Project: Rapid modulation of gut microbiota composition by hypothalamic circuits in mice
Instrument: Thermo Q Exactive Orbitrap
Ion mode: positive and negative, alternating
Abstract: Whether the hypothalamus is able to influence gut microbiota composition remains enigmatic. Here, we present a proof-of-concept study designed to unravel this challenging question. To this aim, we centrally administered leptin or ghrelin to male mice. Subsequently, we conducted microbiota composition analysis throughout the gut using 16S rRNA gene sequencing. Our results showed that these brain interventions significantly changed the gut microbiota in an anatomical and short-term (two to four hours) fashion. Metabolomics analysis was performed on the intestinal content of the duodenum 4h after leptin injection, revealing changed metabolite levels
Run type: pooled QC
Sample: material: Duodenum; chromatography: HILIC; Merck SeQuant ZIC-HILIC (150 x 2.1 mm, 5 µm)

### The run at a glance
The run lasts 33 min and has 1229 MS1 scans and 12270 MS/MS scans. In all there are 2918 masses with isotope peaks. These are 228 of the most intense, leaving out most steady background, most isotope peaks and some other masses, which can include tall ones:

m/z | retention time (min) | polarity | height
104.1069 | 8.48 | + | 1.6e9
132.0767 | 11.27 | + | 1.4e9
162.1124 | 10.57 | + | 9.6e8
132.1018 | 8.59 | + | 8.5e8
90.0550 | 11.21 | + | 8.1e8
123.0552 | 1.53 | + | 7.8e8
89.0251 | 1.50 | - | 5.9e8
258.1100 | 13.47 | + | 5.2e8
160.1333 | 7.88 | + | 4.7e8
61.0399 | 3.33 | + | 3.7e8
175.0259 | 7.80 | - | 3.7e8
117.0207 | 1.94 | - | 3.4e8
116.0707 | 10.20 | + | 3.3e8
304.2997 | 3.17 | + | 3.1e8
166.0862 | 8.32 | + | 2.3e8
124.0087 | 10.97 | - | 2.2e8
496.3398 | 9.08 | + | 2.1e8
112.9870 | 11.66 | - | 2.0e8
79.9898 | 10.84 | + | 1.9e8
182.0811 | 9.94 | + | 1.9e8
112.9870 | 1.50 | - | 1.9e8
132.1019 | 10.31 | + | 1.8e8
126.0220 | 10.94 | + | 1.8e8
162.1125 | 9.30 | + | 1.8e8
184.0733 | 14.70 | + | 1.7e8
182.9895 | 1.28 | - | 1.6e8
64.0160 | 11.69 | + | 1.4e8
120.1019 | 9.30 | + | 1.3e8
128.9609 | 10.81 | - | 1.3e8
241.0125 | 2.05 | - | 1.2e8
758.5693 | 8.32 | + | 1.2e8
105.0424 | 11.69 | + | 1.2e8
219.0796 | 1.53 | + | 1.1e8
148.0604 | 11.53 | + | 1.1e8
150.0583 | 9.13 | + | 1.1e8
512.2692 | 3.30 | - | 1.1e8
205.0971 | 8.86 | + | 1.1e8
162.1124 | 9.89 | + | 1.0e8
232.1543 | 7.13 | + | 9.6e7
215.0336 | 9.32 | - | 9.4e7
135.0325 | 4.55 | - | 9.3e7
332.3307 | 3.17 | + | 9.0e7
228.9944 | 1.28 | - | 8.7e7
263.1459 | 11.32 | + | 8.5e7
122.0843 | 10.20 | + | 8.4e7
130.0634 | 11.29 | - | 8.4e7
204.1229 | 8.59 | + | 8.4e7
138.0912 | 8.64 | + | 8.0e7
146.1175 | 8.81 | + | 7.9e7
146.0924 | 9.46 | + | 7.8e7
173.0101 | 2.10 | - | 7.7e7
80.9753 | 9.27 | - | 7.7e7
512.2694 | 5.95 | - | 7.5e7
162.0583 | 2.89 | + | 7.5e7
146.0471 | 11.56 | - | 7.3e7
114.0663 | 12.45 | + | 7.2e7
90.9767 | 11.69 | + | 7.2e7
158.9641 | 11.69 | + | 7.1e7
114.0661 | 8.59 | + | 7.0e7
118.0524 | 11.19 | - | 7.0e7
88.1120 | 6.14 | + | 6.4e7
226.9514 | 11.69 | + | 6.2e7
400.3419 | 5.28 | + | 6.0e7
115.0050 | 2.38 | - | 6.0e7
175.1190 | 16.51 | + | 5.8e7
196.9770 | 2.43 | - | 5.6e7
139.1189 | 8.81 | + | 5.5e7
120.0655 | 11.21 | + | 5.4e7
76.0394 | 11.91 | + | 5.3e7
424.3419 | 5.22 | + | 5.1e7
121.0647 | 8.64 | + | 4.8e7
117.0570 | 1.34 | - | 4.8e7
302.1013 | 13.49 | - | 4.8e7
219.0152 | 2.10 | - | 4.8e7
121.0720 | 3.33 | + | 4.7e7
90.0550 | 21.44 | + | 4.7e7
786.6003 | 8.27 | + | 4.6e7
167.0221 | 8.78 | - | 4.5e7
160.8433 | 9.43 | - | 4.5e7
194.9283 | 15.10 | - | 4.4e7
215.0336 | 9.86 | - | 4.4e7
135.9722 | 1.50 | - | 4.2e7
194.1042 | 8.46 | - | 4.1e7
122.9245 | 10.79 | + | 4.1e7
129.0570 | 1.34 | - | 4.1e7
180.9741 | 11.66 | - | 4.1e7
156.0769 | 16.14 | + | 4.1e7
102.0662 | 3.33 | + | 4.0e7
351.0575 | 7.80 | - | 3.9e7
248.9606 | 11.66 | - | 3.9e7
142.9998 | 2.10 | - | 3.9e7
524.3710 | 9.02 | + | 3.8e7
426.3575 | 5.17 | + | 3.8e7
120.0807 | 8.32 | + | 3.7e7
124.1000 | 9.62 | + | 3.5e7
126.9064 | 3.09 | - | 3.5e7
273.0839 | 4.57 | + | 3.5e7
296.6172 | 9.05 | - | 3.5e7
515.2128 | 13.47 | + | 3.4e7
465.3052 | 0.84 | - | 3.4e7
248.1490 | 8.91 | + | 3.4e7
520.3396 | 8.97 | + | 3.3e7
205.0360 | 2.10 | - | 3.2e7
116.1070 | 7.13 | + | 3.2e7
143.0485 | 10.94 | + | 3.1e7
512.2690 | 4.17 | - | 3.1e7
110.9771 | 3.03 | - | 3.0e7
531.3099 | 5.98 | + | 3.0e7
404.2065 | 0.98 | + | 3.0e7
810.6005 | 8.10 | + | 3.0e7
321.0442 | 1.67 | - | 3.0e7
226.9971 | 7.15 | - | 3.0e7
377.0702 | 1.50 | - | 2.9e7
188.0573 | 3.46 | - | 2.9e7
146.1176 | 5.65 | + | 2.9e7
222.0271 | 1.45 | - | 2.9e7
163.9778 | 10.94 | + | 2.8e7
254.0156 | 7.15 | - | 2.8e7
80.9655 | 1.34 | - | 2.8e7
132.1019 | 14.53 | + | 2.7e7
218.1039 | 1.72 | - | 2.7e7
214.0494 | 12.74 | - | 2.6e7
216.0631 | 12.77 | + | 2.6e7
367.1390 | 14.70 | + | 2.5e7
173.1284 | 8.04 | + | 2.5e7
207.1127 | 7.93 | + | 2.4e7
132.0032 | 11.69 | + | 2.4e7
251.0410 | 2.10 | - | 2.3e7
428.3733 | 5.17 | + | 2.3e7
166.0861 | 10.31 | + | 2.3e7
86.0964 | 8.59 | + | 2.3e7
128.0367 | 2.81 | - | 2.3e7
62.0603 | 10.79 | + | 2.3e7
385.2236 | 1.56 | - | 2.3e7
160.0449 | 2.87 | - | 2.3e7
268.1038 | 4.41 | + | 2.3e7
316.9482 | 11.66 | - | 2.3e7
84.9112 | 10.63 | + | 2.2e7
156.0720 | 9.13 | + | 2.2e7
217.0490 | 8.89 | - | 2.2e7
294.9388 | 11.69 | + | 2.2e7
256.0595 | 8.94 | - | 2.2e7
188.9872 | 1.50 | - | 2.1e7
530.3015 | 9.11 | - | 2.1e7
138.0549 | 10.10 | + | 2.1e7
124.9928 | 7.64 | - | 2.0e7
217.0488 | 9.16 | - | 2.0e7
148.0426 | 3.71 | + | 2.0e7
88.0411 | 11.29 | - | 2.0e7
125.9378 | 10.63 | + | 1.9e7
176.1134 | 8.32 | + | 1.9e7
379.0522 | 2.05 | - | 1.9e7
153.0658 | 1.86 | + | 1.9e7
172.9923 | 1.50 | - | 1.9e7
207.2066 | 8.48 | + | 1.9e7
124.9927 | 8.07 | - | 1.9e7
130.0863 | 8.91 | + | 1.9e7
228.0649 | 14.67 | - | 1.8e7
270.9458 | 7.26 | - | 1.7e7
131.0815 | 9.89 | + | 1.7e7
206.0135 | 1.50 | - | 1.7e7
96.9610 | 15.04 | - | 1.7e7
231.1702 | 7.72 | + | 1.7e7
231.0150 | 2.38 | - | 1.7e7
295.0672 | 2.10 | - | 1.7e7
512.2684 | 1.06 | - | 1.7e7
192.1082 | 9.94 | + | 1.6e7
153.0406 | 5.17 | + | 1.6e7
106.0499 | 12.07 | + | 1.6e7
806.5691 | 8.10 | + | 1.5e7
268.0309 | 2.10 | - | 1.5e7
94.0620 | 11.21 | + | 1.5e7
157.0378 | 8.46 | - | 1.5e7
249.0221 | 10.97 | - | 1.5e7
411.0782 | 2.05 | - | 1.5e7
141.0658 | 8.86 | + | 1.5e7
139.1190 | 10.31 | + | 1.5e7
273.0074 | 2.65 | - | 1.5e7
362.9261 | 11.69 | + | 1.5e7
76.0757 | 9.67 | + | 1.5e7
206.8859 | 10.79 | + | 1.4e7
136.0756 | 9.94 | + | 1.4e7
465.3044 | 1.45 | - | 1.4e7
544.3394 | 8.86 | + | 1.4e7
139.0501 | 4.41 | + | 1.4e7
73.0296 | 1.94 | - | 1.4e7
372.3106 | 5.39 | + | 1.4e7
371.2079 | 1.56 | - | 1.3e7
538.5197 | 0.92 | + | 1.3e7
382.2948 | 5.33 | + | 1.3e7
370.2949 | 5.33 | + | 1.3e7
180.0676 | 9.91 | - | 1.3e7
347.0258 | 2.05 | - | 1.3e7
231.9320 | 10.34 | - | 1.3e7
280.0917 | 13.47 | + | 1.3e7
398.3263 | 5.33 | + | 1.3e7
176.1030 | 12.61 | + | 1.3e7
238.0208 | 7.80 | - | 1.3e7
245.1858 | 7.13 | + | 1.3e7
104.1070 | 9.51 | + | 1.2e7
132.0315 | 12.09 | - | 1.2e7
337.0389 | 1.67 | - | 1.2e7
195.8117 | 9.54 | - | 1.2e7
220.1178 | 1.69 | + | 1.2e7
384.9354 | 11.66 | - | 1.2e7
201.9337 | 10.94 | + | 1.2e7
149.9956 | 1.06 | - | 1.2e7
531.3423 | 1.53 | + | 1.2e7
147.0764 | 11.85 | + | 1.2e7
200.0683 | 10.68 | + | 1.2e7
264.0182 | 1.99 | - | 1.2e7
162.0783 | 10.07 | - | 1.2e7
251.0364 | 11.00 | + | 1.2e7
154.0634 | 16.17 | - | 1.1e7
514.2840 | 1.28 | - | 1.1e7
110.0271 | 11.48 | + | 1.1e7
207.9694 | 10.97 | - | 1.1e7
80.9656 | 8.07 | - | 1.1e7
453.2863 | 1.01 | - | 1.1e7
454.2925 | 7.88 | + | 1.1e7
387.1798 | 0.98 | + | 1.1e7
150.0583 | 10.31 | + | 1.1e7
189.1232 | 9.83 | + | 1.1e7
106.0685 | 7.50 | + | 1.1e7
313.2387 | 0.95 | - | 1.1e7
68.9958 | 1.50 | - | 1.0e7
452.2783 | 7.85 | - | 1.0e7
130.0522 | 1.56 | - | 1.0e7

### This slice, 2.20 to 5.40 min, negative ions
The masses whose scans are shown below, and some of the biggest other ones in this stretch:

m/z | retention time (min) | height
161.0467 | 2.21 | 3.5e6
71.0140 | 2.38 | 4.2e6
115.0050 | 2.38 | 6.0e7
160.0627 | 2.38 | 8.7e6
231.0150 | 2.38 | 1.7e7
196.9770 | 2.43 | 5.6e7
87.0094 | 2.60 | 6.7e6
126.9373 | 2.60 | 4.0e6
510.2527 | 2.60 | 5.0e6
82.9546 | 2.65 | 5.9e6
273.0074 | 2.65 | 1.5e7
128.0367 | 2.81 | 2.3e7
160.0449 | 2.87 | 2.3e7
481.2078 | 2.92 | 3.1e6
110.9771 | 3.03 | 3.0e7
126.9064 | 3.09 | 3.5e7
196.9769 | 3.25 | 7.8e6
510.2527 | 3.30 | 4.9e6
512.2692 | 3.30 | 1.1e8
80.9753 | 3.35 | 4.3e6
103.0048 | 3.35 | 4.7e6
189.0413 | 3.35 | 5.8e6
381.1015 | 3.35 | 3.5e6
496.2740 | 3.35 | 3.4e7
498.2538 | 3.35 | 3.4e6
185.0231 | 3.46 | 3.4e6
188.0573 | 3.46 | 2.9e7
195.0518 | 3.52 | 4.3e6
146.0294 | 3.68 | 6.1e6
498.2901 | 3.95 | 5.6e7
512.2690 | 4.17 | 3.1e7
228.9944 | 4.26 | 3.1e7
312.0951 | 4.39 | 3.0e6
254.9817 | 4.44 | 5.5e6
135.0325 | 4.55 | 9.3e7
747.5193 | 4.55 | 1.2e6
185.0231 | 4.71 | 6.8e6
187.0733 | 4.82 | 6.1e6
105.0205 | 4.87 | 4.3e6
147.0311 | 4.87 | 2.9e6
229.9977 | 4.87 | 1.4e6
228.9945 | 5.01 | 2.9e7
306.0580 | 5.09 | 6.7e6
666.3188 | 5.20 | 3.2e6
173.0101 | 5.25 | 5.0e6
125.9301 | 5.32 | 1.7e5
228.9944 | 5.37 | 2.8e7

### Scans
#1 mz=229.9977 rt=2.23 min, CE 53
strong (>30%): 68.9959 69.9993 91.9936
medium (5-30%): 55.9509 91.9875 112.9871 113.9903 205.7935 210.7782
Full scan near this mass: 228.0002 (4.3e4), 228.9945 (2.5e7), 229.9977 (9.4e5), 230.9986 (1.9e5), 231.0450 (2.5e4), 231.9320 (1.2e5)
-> Tentative composition C4H3F6O4-. The selected precursor is its M+1 isotope peak.

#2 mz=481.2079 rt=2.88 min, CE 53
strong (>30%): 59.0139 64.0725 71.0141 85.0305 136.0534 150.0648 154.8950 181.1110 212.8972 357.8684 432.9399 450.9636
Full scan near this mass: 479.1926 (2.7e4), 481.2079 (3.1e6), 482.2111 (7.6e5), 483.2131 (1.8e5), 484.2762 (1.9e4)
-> Tentative composition C24H33O10-. Much of the strong signal is not assigned to this ion.

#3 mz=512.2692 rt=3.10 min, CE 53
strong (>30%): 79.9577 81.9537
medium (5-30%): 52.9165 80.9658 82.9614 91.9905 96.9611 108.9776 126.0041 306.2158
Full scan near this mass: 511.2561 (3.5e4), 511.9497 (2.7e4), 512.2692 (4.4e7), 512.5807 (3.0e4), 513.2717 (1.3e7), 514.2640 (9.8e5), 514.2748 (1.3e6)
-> Ion C26H42NO7S-, likely [M-H]- of C26H43NO7S; structure open. Much of the strong signal is not assigned to this ion.

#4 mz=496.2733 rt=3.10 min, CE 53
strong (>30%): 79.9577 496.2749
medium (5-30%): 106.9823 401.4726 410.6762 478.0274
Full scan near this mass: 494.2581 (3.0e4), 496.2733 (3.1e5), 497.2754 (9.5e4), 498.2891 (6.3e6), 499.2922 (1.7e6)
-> Tentative composition C26H42NO6S-.

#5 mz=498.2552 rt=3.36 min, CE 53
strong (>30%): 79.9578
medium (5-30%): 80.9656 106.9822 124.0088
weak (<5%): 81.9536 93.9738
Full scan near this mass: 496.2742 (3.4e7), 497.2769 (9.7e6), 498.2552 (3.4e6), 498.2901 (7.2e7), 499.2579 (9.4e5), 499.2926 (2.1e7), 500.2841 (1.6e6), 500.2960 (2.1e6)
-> Ion C25H40NO7S-, likely [M-H]- of C25H41NO7S; structure open. The spectrum may be mixed.
Fragment ions:
- m/z 80.9656 HO3S-
Possible structures for C25H41NO7S [M-H]- (probability):
- CC(CC(=O)NCCS(=O)(=O)O)C1CCC2C3C(=O)CC4CC(O)CCC4(C)C3CC(O)C12C (in silico), p=12%
- other, p=88%

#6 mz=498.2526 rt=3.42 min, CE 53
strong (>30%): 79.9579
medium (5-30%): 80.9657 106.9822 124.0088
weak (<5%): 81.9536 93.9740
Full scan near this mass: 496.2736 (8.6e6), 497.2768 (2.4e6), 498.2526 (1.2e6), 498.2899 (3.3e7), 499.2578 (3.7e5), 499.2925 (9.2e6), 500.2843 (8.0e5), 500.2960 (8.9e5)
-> Ion C25H40NO7S-, likely [M-H]- of C25H41NO7S; structure open. The spectrum may be mixed.
Fragment ions:
- m/z 80.9657 HO3S-
Possible structures for C25H41NO7S [M-H]- (probability):
- CC(CC(=O)NCCS(=O)(=O)O)C1CCC2C3C(=O)CC4CC(O)CCC4(C)C3CC(O)C12C (in silico), p=12%
- other, p=88%

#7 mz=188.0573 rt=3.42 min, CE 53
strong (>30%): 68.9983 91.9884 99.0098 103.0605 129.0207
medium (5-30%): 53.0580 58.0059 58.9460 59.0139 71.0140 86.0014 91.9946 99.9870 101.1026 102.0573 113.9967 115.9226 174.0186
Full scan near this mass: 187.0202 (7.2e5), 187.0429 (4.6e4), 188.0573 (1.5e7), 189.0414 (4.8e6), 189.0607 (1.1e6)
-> Losses from the precursor: C3H2O3 to 102.0573, C5H7NO3 to 59.0139. Low-mass fragments fit 71.0140 C3H3O2-, 59.0139 C2H3O2-. Formula: undetermined. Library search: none.

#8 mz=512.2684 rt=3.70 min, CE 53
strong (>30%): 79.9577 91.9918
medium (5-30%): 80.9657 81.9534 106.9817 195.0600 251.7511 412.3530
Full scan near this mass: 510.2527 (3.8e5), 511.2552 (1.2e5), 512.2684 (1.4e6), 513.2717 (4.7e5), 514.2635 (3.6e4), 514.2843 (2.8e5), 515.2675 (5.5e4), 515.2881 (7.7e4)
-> Ion C26H42NO7S-, likely [M-H]- of C26H43NO7S; structure open. Likely class: Steroids and steroid derivatives. A better scan would help confirm this.
Fragment ions:
- m/z 80.9657 HO3S-
- m/z 106.9817 C2H3O3S-
Possible structures for C26H43NO7S [M-H]- (probability):
- CC(C=CC(=O)NCCS(=O)(=O)O)C1CCC2C3C(O)C(O)C4CC(O)CCC4(C)C3CCC12C, p=12%
- CC(CCC(=O)NCCS(=O)(=O)O)C1CCC2C3C(O)C=C4CC(O)CCC4(C)C3CC(O)C12C (in silico), p=3%
- other, p=85%

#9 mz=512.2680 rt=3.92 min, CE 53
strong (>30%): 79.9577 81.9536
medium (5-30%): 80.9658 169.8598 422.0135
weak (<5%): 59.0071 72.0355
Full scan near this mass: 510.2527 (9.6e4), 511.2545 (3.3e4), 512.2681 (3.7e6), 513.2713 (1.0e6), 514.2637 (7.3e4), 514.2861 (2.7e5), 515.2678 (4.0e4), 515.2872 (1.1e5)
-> Ion C26H42NO7S-, likely [M-H]- of C26H43NO7S; structure open. Likely class: Steroids and steroid derivatives.
Fragment ions:
- m/z 80.9658 HO3S-
Possible structures for C26H43NO7S [M-H]- (probability):
- CC(C=CC(=O)NCCS(=O)(=O)O)C1CCC2C3C(O)C(O)C4CC(O)CCC4(C)C3CCC12C, p=15%
- CC(CCC(=O)NCCS(=O)(=O)O)C1CCC2C3C(O)C=C4CC(O)CCC4(C)C3CC(O)C12C (in silico), p=3%
- other, p=82%

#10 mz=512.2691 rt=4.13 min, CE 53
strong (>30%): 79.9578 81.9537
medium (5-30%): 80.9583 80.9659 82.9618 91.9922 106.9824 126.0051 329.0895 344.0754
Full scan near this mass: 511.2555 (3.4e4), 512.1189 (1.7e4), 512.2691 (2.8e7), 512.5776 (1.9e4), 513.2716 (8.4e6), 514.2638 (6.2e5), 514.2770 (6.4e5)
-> Ion C26H42NO7S-, likely [M-H]- of C26H43NO7S; structure open. Much of the strong signal is not assigned to this ion.

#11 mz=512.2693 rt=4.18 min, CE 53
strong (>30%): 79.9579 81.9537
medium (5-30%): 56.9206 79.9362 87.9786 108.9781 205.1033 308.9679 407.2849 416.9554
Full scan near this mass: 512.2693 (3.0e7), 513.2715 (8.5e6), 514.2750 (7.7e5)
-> Tentative composition C26H42NO7S-. A better scan would help confirm this. Much of the strong signal is not assigned to this ion.

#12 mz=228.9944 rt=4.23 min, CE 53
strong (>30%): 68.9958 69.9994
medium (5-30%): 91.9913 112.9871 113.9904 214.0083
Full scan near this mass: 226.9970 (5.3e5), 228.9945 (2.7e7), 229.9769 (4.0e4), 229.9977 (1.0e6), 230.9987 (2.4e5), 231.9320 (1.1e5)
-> The ion is C4H3F6O4-. Likely class: Organooxygen compounds. A better scan would help confirm this.
Fragment ions:
- m/z 68.9958 CF3-

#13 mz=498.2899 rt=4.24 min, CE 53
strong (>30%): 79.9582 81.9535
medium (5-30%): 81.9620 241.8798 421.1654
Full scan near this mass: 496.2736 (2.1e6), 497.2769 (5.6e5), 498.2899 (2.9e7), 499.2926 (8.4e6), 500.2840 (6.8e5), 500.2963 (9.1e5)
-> Tentative composition C26H44NO6S-. Much of the strong signal is not assigned to this ion.

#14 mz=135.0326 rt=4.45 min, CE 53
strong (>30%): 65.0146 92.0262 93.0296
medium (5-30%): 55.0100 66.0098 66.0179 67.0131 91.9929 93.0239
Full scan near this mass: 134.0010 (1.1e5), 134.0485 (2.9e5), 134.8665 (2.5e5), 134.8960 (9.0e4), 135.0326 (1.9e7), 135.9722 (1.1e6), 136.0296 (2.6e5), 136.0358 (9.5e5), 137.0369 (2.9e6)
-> Tentative composition C5H3N4O-. Much of the strong signal is not assigned to this ion.

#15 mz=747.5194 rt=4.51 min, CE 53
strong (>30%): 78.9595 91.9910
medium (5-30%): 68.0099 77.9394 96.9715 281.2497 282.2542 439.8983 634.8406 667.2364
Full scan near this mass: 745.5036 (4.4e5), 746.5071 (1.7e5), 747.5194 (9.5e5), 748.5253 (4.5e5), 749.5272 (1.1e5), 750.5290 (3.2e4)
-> Probably PA 36:1, C39H75O8P, as [M+HCOO]-. A better scan would help confirm this.
Fragment ions:
- m/z 78.9595 O3P-
- m/z 281.2497 C18H33O2-

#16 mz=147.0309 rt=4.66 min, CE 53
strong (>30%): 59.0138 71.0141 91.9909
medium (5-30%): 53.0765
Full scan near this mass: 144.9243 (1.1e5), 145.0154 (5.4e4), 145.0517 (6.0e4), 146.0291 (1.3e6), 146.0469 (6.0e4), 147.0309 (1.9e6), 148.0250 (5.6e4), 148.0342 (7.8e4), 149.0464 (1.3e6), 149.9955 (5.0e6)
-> Tentative composition C5H7O5-.
Fragment ions:
- m/z 59.0138 C2H3O2-
- m/z 71.0141 C3H3O2-

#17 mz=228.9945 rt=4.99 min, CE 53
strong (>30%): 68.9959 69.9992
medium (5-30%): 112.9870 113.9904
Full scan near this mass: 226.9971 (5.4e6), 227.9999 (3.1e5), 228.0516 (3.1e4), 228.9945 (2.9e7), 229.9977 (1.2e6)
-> The ion is C4H3F6O4-. Likely class: Organooxygen compounds. A better scan would help confirm this.
Fragment ions:
- m/z 68.9959 CF3-

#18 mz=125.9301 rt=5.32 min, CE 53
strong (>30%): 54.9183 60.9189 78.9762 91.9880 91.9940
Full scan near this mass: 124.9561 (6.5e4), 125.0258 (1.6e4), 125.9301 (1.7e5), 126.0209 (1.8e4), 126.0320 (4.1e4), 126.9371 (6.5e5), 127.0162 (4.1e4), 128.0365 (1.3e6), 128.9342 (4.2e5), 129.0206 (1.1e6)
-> Reads as inorganic or metal-containing ion.

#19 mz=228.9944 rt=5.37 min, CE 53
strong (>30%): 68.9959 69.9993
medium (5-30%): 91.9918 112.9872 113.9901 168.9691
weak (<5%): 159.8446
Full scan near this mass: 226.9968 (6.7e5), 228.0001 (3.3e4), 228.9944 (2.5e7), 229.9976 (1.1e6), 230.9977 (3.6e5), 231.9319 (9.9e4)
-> The ion is C4H3F6O4-. Likely class: Organooxygen compounds. A better scan would help confirm this.
Fragment ions:
- m/z 68.9959 CF3-

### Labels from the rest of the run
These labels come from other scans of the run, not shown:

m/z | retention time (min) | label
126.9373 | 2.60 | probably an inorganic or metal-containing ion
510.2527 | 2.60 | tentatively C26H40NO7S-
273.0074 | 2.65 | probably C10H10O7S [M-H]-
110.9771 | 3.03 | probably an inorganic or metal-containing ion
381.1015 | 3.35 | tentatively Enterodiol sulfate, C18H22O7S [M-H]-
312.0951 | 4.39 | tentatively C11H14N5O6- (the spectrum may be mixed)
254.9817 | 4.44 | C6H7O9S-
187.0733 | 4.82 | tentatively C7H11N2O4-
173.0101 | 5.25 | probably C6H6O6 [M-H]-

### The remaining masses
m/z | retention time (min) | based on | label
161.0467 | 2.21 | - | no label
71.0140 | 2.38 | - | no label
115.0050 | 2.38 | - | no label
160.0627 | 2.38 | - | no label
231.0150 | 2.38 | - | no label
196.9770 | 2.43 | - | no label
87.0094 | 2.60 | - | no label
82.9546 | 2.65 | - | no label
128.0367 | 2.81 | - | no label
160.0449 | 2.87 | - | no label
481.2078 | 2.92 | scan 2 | tentatively C24H33O10- (the spectrum may be mixed)
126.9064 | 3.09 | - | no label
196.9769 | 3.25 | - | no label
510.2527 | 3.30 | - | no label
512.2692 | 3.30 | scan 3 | probably C26H43NO7S [M-H]- (the spectrum may be mixed)
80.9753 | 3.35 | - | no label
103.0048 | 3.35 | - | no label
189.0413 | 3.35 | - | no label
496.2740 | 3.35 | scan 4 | tentatively C26H42NO6S-
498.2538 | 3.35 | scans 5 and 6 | probably C25H41NO7S [M-H]- (the spectrum may be mixed)
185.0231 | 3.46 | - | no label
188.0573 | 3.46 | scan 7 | no label
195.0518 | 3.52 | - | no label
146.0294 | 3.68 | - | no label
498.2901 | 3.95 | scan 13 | tentatively C26H44NO6S- (the spectrum may be mixed)
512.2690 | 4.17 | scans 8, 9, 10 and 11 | probably C26H43NO7S [M-H]-
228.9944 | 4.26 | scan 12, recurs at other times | probably C4H3F6O4- (perhaps background, or a peak's tail)
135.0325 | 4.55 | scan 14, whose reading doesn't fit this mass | no label
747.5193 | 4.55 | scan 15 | likely PA 36:1, C39H75O8P [M+HCOO]-
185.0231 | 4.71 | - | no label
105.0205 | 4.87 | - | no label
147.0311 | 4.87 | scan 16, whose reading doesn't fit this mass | no label
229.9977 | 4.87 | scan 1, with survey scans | probably an isotope peak of 226.9970
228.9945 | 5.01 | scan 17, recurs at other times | probably C4H3F6O4- (perhaps background, or a peak's tail)
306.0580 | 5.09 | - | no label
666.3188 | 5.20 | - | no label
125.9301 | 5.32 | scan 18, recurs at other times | probably an inorganic or metal-containing ion (perhaps background, or a peak's tail)
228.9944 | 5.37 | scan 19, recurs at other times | probably C4H3F6O4- (perhaps background, or a peak's tail)